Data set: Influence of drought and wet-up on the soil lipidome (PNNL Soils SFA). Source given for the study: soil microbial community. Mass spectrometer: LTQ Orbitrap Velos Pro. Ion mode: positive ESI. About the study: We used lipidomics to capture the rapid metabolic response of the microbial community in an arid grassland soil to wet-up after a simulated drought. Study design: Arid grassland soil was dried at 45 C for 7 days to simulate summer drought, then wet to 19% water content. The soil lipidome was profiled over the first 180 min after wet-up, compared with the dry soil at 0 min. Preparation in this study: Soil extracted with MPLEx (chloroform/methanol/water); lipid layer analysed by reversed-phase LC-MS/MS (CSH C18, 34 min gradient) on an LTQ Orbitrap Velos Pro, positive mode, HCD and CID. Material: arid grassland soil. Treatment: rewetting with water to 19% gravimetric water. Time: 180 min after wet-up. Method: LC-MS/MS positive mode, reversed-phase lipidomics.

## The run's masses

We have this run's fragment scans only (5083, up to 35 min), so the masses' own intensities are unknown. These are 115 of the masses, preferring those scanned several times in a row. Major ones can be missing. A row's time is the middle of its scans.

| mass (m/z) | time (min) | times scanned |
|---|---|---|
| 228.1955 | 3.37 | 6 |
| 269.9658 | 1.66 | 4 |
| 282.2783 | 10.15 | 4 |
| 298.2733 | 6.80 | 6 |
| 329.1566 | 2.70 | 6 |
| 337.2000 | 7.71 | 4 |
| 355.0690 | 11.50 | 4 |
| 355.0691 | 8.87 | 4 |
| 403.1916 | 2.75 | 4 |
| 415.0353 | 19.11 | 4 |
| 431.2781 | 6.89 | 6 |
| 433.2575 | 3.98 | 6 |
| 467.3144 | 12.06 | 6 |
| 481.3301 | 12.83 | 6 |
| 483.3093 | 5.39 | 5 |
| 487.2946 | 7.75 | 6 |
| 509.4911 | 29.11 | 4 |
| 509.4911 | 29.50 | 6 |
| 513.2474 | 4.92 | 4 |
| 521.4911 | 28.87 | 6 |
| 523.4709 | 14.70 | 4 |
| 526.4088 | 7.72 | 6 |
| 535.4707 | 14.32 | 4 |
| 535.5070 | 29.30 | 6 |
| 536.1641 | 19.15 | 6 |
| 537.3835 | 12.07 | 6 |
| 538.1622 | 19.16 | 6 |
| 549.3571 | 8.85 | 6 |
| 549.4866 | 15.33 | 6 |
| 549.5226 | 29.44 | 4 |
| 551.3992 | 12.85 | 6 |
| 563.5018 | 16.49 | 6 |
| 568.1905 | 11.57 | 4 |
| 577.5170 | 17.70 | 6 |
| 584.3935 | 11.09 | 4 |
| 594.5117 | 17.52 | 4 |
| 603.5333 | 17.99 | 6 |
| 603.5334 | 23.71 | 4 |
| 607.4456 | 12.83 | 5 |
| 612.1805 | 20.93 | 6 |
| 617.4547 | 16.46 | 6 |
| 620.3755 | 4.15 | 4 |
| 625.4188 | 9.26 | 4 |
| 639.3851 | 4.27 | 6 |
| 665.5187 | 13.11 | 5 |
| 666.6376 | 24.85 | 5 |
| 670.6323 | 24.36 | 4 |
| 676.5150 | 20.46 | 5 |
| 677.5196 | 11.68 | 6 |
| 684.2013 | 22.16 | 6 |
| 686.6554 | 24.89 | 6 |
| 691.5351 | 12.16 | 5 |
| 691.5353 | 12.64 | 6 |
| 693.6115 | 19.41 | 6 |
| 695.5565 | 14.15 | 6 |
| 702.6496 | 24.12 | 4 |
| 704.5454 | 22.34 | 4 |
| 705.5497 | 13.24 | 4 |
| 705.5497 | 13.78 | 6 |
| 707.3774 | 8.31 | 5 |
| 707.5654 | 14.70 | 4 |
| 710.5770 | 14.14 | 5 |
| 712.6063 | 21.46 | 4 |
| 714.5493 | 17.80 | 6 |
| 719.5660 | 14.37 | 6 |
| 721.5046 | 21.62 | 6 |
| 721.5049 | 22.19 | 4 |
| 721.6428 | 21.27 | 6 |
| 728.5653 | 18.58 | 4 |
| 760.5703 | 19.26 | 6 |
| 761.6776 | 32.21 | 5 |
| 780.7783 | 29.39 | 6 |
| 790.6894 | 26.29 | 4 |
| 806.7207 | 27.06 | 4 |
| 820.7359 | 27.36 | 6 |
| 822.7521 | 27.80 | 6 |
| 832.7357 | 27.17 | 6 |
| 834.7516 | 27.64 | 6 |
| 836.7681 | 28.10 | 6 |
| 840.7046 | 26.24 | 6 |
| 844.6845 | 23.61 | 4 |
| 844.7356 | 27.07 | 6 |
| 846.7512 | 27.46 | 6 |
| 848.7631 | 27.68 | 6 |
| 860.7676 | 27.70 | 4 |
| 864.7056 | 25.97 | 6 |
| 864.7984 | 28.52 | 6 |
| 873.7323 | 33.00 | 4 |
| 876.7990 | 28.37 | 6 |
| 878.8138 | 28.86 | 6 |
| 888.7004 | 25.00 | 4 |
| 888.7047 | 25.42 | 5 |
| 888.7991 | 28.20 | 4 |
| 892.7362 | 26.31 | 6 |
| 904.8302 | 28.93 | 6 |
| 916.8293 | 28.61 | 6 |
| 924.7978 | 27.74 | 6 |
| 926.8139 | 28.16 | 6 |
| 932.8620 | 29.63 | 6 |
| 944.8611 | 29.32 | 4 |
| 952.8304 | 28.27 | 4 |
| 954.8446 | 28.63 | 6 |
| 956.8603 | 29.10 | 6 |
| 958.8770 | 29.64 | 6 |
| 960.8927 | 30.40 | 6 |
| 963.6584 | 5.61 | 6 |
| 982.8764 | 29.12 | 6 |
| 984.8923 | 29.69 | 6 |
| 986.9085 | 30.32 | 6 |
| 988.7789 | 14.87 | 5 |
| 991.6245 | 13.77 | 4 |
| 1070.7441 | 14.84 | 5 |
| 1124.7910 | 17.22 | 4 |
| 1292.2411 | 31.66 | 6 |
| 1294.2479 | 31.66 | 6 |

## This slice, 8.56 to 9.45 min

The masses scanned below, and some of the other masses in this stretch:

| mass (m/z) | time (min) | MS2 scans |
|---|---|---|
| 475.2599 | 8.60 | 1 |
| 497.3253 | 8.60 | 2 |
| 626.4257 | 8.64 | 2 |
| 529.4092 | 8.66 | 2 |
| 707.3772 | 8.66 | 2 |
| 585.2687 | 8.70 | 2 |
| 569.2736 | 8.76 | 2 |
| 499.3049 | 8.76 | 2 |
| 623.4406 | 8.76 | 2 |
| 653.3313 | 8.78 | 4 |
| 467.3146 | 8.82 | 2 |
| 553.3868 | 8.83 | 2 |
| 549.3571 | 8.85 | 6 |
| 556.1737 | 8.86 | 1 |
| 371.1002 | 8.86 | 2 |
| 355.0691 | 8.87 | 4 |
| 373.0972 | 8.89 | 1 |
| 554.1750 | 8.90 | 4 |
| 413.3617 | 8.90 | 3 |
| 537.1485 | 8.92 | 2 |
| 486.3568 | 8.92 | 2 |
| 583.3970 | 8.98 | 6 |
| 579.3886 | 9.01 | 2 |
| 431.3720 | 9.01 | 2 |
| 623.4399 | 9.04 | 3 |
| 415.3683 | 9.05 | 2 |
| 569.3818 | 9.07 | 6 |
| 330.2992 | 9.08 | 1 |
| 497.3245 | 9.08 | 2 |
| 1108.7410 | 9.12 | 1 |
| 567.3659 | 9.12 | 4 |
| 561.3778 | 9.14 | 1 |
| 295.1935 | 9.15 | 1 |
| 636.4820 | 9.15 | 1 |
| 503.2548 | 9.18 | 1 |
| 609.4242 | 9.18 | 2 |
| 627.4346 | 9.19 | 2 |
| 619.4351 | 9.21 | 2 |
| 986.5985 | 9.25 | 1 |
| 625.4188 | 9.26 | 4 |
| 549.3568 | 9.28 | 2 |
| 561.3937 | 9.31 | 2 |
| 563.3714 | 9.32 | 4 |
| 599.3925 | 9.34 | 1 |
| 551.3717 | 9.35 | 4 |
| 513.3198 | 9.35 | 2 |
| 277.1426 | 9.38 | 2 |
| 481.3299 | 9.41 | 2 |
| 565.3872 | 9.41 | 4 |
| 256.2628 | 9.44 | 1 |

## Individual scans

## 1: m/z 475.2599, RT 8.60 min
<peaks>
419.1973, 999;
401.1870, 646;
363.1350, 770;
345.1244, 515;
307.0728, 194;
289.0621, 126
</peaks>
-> Precursor loses C4H8 to 419.1973. Tentative formulas, best first: C27H40O5P+, score 0.39; C26H39N2O4S+, score 0.17.

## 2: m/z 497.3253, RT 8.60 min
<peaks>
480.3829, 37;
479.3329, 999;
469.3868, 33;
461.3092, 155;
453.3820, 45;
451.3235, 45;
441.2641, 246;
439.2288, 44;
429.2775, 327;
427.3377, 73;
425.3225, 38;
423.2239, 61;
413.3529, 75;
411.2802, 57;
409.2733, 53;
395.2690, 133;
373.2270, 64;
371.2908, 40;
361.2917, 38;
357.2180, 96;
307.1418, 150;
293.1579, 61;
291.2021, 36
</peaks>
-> Composition C31H45O5+; not identified further. A better scan would help confirm this. Much of the strong signal is not assigned to this ion.

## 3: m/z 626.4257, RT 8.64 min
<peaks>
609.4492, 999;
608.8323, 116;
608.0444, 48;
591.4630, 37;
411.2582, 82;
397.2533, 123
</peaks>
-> Composition C34H60NO9+; not identified further. A better scan would help confirm this. Much of the strong signal is not assigned to this ion.

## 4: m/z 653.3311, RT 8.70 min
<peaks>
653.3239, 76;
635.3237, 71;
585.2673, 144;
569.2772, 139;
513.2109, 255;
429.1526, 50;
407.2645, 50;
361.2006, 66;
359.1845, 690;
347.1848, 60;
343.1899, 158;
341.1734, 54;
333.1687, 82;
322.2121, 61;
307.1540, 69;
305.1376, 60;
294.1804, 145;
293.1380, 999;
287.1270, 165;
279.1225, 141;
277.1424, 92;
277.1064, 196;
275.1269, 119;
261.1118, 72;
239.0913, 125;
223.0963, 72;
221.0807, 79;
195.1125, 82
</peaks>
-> Ion formula probably C33H50N4NaO6S+. A better scan would help confirm this. Confidence 0.73.
Chance of each structure for C33H50N4O6S [M+Na]+: Remikiren, CC(C)(C)S(=O)(=O)CC(Cc1ccccc1)C(=O)NC(Cc1cnc[nH]1)C(=O)NC(CC1CCCCC1)C(O)C(O)C1CC1 29%; not listed 71%
Fragment ions: 635.3237 = C33H48N4NaO5S+; 585.2673 = C28H42N4NaO6S+; 513.2109 = C24H34N4NaO5S+; 294.1804 = C15H24N3O3+; 195.1125 = C10H15N2O2+

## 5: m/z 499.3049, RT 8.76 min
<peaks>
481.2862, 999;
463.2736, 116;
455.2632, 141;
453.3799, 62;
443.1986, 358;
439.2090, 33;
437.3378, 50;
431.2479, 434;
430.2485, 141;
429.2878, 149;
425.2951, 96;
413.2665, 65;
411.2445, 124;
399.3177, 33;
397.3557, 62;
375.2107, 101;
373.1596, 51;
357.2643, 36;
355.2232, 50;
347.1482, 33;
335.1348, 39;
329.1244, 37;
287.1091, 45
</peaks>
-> Ion formula probably C30H43O6+. A better scan would help confirm this. Much of the strong signal is not assigned to this ion.

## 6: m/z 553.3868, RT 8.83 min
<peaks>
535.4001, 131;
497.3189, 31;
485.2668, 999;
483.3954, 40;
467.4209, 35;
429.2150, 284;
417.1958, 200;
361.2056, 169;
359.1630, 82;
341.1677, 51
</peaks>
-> Composition C35H53O5+; not identified further. A better scan would help confirm this. Much of the strong signal is not assigned to this ion.

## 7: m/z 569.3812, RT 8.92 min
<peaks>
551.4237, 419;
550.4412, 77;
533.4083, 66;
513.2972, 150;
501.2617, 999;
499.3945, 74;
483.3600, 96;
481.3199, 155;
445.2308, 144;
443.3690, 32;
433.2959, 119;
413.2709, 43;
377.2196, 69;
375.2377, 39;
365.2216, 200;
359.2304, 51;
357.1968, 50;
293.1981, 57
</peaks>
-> Composition C35H53O6+; not identified further. A better scan would help confirm this. Much of the strong signal is not assigned to this ion.

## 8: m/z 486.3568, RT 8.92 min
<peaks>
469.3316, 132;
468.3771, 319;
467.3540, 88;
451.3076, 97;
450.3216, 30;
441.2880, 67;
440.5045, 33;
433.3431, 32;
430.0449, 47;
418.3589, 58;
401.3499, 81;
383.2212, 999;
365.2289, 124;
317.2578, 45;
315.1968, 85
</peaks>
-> Ion formula probably C30H48NO4+. A better scan would help confirm this. Much of the strong signal is not assigned to this ion.

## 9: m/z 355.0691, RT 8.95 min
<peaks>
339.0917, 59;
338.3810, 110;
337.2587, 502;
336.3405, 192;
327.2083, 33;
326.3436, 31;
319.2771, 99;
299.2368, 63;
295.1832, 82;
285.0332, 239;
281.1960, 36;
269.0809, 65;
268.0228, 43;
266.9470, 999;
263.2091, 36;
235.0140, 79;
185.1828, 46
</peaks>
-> Reads as siloxane background ion. A better scan would help confirm this. Confidence 0.93.

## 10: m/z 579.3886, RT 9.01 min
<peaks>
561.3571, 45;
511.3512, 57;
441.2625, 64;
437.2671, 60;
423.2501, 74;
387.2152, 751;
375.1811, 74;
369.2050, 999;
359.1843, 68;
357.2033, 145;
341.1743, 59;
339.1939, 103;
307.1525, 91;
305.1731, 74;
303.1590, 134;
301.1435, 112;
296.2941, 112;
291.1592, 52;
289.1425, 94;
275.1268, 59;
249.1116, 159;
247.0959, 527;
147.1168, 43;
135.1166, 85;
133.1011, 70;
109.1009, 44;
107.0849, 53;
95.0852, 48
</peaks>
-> Low-mass fragments fit 135.1166 C10H15+, 133.1011 C10H13+, 107.0849 C8H11+.

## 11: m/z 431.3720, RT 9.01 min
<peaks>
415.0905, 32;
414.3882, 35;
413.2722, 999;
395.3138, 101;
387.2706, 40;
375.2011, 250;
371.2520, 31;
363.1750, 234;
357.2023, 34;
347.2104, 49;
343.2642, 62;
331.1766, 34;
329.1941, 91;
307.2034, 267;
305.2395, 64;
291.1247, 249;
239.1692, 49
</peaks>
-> Ion formula probably C25H51O5+. This ion alone may not settle the call. Much of the strong signal is not assigned to this ion.

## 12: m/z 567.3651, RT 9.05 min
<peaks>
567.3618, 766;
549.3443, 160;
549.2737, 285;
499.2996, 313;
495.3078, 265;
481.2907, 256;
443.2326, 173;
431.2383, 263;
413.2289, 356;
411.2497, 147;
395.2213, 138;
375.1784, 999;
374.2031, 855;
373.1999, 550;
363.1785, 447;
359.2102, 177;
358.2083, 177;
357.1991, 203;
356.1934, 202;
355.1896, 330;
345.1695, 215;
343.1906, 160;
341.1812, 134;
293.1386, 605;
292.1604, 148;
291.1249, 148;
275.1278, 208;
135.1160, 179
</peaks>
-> Low-mass fragments fit 135.1160 C10H15+.

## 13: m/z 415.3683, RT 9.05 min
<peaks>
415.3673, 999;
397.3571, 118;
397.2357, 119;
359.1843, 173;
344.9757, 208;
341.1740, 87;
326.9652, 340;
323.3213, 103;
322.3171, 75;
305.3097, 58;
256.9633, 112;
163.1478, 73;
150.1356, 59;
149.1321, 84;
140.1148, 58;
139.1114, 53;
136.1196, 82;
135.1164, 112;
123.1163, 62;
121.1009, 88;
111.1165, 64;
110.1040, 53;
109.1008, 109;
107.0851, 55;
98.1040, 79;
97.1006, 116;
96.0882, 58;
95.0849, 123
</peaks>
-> Ion formula probably C25H49O4+. The selected precursor is its M+2 isotope peak.

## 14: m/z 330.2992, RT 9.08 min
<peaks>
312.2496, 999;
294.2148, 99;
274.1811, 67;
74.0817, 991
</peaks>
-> Ion formula probably C19H40NO3+. A better scan would help confirm this. Much of the strong signal is not assigned to this ion.

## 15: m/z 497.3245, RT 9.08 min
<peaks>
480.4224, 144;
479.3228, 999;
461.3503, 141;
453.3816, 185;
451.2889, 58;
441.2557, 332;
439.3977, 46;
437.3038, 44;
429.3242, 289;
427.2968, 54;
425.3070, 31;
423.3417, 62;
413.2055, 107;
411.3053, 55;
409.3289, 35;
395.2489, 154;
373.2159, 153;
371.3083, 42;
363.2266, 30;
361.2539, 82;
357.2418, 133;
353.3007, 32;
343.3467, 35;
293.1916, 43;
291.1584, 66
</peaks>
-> Composition C31H45O5+; not identified further. A better scan would help confirm this. Much of the strong signal is not assigned to this ion.

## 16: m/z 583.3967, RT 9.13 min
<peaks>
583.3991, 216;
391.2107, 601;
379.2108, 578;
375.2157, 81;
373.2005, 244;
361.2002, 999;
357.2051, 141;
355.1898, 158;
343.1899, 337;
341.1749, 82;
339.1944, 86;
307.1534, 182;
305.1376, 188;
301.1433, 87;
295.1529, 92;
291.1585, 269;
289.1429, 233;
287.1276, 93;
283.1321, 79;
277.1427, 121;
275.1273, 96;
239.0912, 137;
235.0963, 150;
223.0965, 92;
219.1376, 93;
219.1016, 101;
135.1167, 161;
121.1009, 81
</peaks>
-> Likely formula C36H54O6 ([M+H]+, ion C36H55O6+). Confidence 0.88.
Fragment ions: 583.3991 = precursor; 391.2107 = C22H31O6+; 379.2108 = C21H31O6+; 375.2157 = C22H31O5+; 373.2005 = C22H29O5+; 361.2002 = C21H29O5+; 357.2051 = C22H29O4+; 355.1898 = C22H27O4+; 343.1899 = C21H27O4+; 341.1749 = C21H25O4+; 339.1944 = C22H27O3+; 307.1534 = C17H23O5+; 305.1376 = C17H21O5+; 301.1433 = C18H21O4+; 295.1529 = C16H23O5+; 291.1585 = C17H23O4+; 289.1429 = C17H21O4+; 287.1276 = C17H19O4+; 283.1321 = C18H19O3+; 277.1427 = C16H21O4+; 275.1273 = C16H19O4+; 239.0912 = C12H15O5+; 235.0963 = C13H15O4+; 223.0965 = C12H15O4+; 219.1376 = C14H19O2+; 219.1016 = C13H15O3+; 135.1167 = C10H15+; 121.1009 = C9H13+

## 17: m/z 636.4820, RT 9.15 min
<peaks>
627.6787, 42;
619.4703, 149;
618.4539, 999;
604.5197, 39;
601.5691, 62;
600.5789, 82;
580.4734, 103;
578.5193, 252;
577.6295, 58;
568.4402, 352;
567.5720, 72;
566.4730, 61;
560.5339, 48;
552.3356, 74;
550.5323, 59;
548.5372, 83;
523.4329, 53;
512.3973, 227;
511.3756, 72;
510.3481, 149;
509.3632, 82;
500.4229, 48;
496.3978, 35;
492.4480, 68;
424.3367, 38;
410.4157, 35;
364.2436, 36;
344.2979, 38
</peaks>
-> Ion formula probably C37H66NO7+. A better scan would help confirm this.

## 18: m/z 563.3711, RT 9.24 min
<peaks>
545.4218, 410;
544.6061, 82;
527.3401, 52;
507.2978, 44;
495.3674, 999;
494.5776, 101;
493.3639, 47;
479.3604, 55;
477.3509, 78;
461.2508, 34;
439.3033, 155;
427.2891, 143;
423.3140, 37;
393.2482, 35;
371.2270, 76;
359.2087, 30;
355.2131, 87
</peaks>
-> Ion formula probably C36H51O5+. This ion alone may not settle the call. Much of the strong signal is not assigned to this ion.

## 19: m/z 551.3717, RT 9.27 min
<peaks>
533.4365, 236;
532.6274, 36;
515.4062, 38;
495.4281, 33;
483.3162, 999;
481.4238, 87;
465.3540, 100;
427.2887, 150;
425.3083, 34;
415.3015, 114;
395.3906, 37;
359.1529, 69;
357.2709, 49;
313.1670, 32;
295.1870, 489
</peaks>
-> Ion formula probably C35H51O5+. A better scan would help confirm this. Much of the strong signal is not assigned to this ion.

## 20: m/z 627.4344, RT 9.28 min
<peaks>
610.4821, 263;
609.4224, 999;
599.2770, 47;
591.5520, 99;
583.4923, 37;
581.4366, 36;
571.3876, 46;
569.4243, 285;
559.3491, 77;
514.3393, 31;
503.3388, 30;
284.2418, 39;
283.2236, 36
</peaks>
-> Ion formula probably C37H59N2O6+. Confidence 0.51.
Fragment ions: 609.4224 = C37H57N2O5+

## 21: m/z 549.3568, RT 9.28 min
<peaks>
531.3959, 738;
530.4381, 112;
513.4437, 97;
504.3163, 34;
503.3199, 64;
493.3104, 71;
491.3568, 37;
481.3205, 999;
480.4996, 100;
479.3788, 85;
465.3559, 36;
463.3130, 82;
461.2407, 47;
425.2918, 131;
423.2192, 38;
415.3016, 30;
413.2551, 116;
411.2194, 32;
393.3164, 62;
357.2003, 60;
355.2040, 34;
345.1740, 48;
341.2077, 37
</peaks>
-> Ion formula probably C36H45N4O+. A better scan would help confirm this. Confidence 0.72.
Fragment ions: 481.3205 = C33H41N2O+; 425.2918 = C30H37N2+

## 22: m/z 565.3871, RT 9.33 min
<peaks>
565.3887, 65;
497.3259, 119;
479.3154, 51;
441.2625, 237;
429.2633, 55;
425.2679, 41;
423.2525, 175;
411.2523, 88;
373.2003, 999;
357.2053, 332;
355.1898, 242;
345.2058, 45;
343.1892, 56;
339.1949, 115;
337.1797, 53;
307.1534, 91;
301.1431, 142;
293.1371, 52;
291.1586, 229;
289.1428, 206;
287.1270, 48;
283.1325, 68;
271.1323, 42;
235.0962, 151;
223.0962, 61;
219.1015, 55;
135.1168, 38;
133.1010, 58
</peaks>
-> Ion formula probably C36H53O5+. Confidence 0.88. Class: Prenol lipids.
Fragment ions: 565.3887 = precursor; 497.3259 = C31H45O5+; 479.3154 = C31H43O4+; 441.2625 = C27H37O5+; 429.2633 = C26H37O5+; 425.2679 = C27H37O4+; 423.2525 = C27H35O4+; 411.2523 = C26H35O4+; 373.2003 = C22H29O5+; 357.2053 = C22H29O4+; 355.1898 = C22H27O4+; 345.2058 = C21H29O4+; 343.1892 = C21H27O4+; 339.1949 = C22H27O3+; 337.1797 = C22H25O3+; 307.1534 = C17H23O5+; 301.1431 = C18H21O4+; 293.1371 = C16H21O5+; 291.1586 = C17H23O4+; 289.1428 = C17H21O4+; 287.1270 = C17H19O4+; 283.1325 = C18H19O3+; 271.1323 = C17H19O3+; 235.0962 = C13H15O4+; 223.0962 = C12H15O4+; 219.1015 = C13H15O3+; 133.1010 = C10H13+

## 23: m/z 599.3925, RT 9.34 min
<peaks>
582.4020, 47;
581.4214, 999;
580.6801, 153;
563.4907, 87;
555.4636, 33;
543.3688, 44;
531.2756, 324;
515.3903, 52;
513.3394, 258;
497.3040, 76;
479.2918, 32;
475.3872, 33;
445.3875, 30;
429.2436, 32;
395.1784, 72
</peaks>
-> Ion formula probably C36H55O7+. A better scan would help confirm this. Much of the strong signal is not assigned to this ion.

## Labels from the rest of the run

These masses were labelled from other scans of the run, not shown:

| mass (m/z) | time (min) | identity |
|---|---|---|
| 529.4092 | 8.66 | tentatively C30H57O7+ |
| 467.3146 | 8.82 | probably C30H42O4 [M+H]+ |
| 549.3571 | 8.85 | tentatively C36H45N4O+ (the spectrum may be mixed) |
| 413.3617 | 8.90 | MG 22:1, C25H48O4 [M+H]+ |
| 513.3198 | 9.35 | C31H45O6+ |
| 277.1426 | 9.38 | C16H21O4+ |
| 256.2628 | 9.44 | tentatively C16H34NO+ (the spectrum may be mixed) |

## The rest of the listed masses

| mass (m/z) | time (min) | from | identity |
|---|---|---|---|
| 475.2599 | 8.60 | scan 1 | unassigned |
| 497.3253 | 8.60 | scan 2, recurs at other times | probably C31H45O5+ (the spectrum may be mixed) (perhaps background, or a peak's tail) |
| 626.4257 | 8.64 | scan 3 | probably C34H60NO9+ (the spectrum may be mixed) |
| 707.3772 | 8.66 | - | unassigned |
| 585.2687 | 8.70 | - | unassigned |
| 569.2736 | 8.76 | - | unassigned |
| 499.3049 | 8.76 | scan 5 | tentatively C30H43O6+ (the spectrum may be mixed) |
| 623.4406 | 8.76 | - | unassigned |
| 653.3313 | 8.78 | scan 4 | tentatively C33H50N4NaO6S+ |
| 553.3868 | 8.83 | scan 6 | probably C35H53O5+ (the spectrum may be mixed) |
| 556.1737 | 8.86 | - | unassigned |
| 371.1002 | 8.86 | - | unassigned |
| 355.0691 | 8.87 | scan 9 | probably a siloxane background ion |
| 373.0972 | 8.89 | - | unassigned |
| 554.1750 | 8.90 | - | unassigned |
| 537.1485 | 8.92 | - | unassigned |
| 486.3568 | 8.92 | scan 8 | tentatively C30H48NO4+ (the spectrum may be mixed) |
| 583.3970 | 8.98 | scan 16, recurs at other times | probably C36H54O6 [M+H]+ (perhaps background, or a peak's tail) |
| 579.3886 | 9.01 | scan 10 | unassigned |
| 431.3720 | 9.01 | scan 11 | tentatively C25H51O5+ (the spectrum may be mixed) |
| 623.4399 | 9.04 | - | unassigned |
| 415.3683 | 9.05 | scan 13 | perhaps an isotope peak of C25H49O4+ |
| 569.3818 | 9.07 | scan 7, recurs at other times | probably C35H53O6+ (the spectrum may be mixed) (perhaps background, or a peak's tail) |
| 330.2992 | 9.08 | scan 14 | tentatively C19H40NO3+ (the spectrum may be mixed) |
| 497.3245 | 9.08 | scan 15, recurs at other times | probably C31H45O5+ (the spectrum may be mixed) (perhaps background, or a peak's tail) |
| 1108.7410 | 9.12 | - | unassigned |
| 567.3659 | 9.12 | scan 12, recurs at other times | unassigned (perhaps background, or a peak's tail) |
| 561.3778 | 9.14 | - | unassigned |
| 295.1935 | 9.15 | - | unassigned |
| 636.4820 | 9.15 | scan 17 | tentatively C37H66NO7+ |
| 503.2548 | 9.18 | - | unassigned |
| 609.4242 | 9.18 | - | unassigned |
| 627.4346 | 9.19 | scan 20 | tentatively C37H59N2O6+ |
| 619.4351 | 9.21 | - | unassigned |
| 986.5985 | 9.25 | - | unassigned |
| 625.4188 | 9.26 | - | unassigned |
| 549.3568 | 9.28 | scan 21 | tentatively C36H45N4O+ |
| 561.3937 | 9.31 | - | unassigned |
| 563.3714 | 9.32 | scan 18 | tentatively C36H51O5+ (the spectrum may be mixed) |
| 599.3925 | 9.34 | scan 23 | tentatively C36H55O7+ (the spectrum may be mixed) |
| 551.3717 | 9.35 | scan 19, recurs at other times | tentatively C35H51O5+ (the spectrum may be mixed) (perhaps background, or a peak's tail) |
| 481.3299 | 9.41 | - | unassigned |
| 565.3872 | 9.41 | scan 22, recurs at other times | tentatively C36H53O5+ (perhaps background, or a peak's tail) |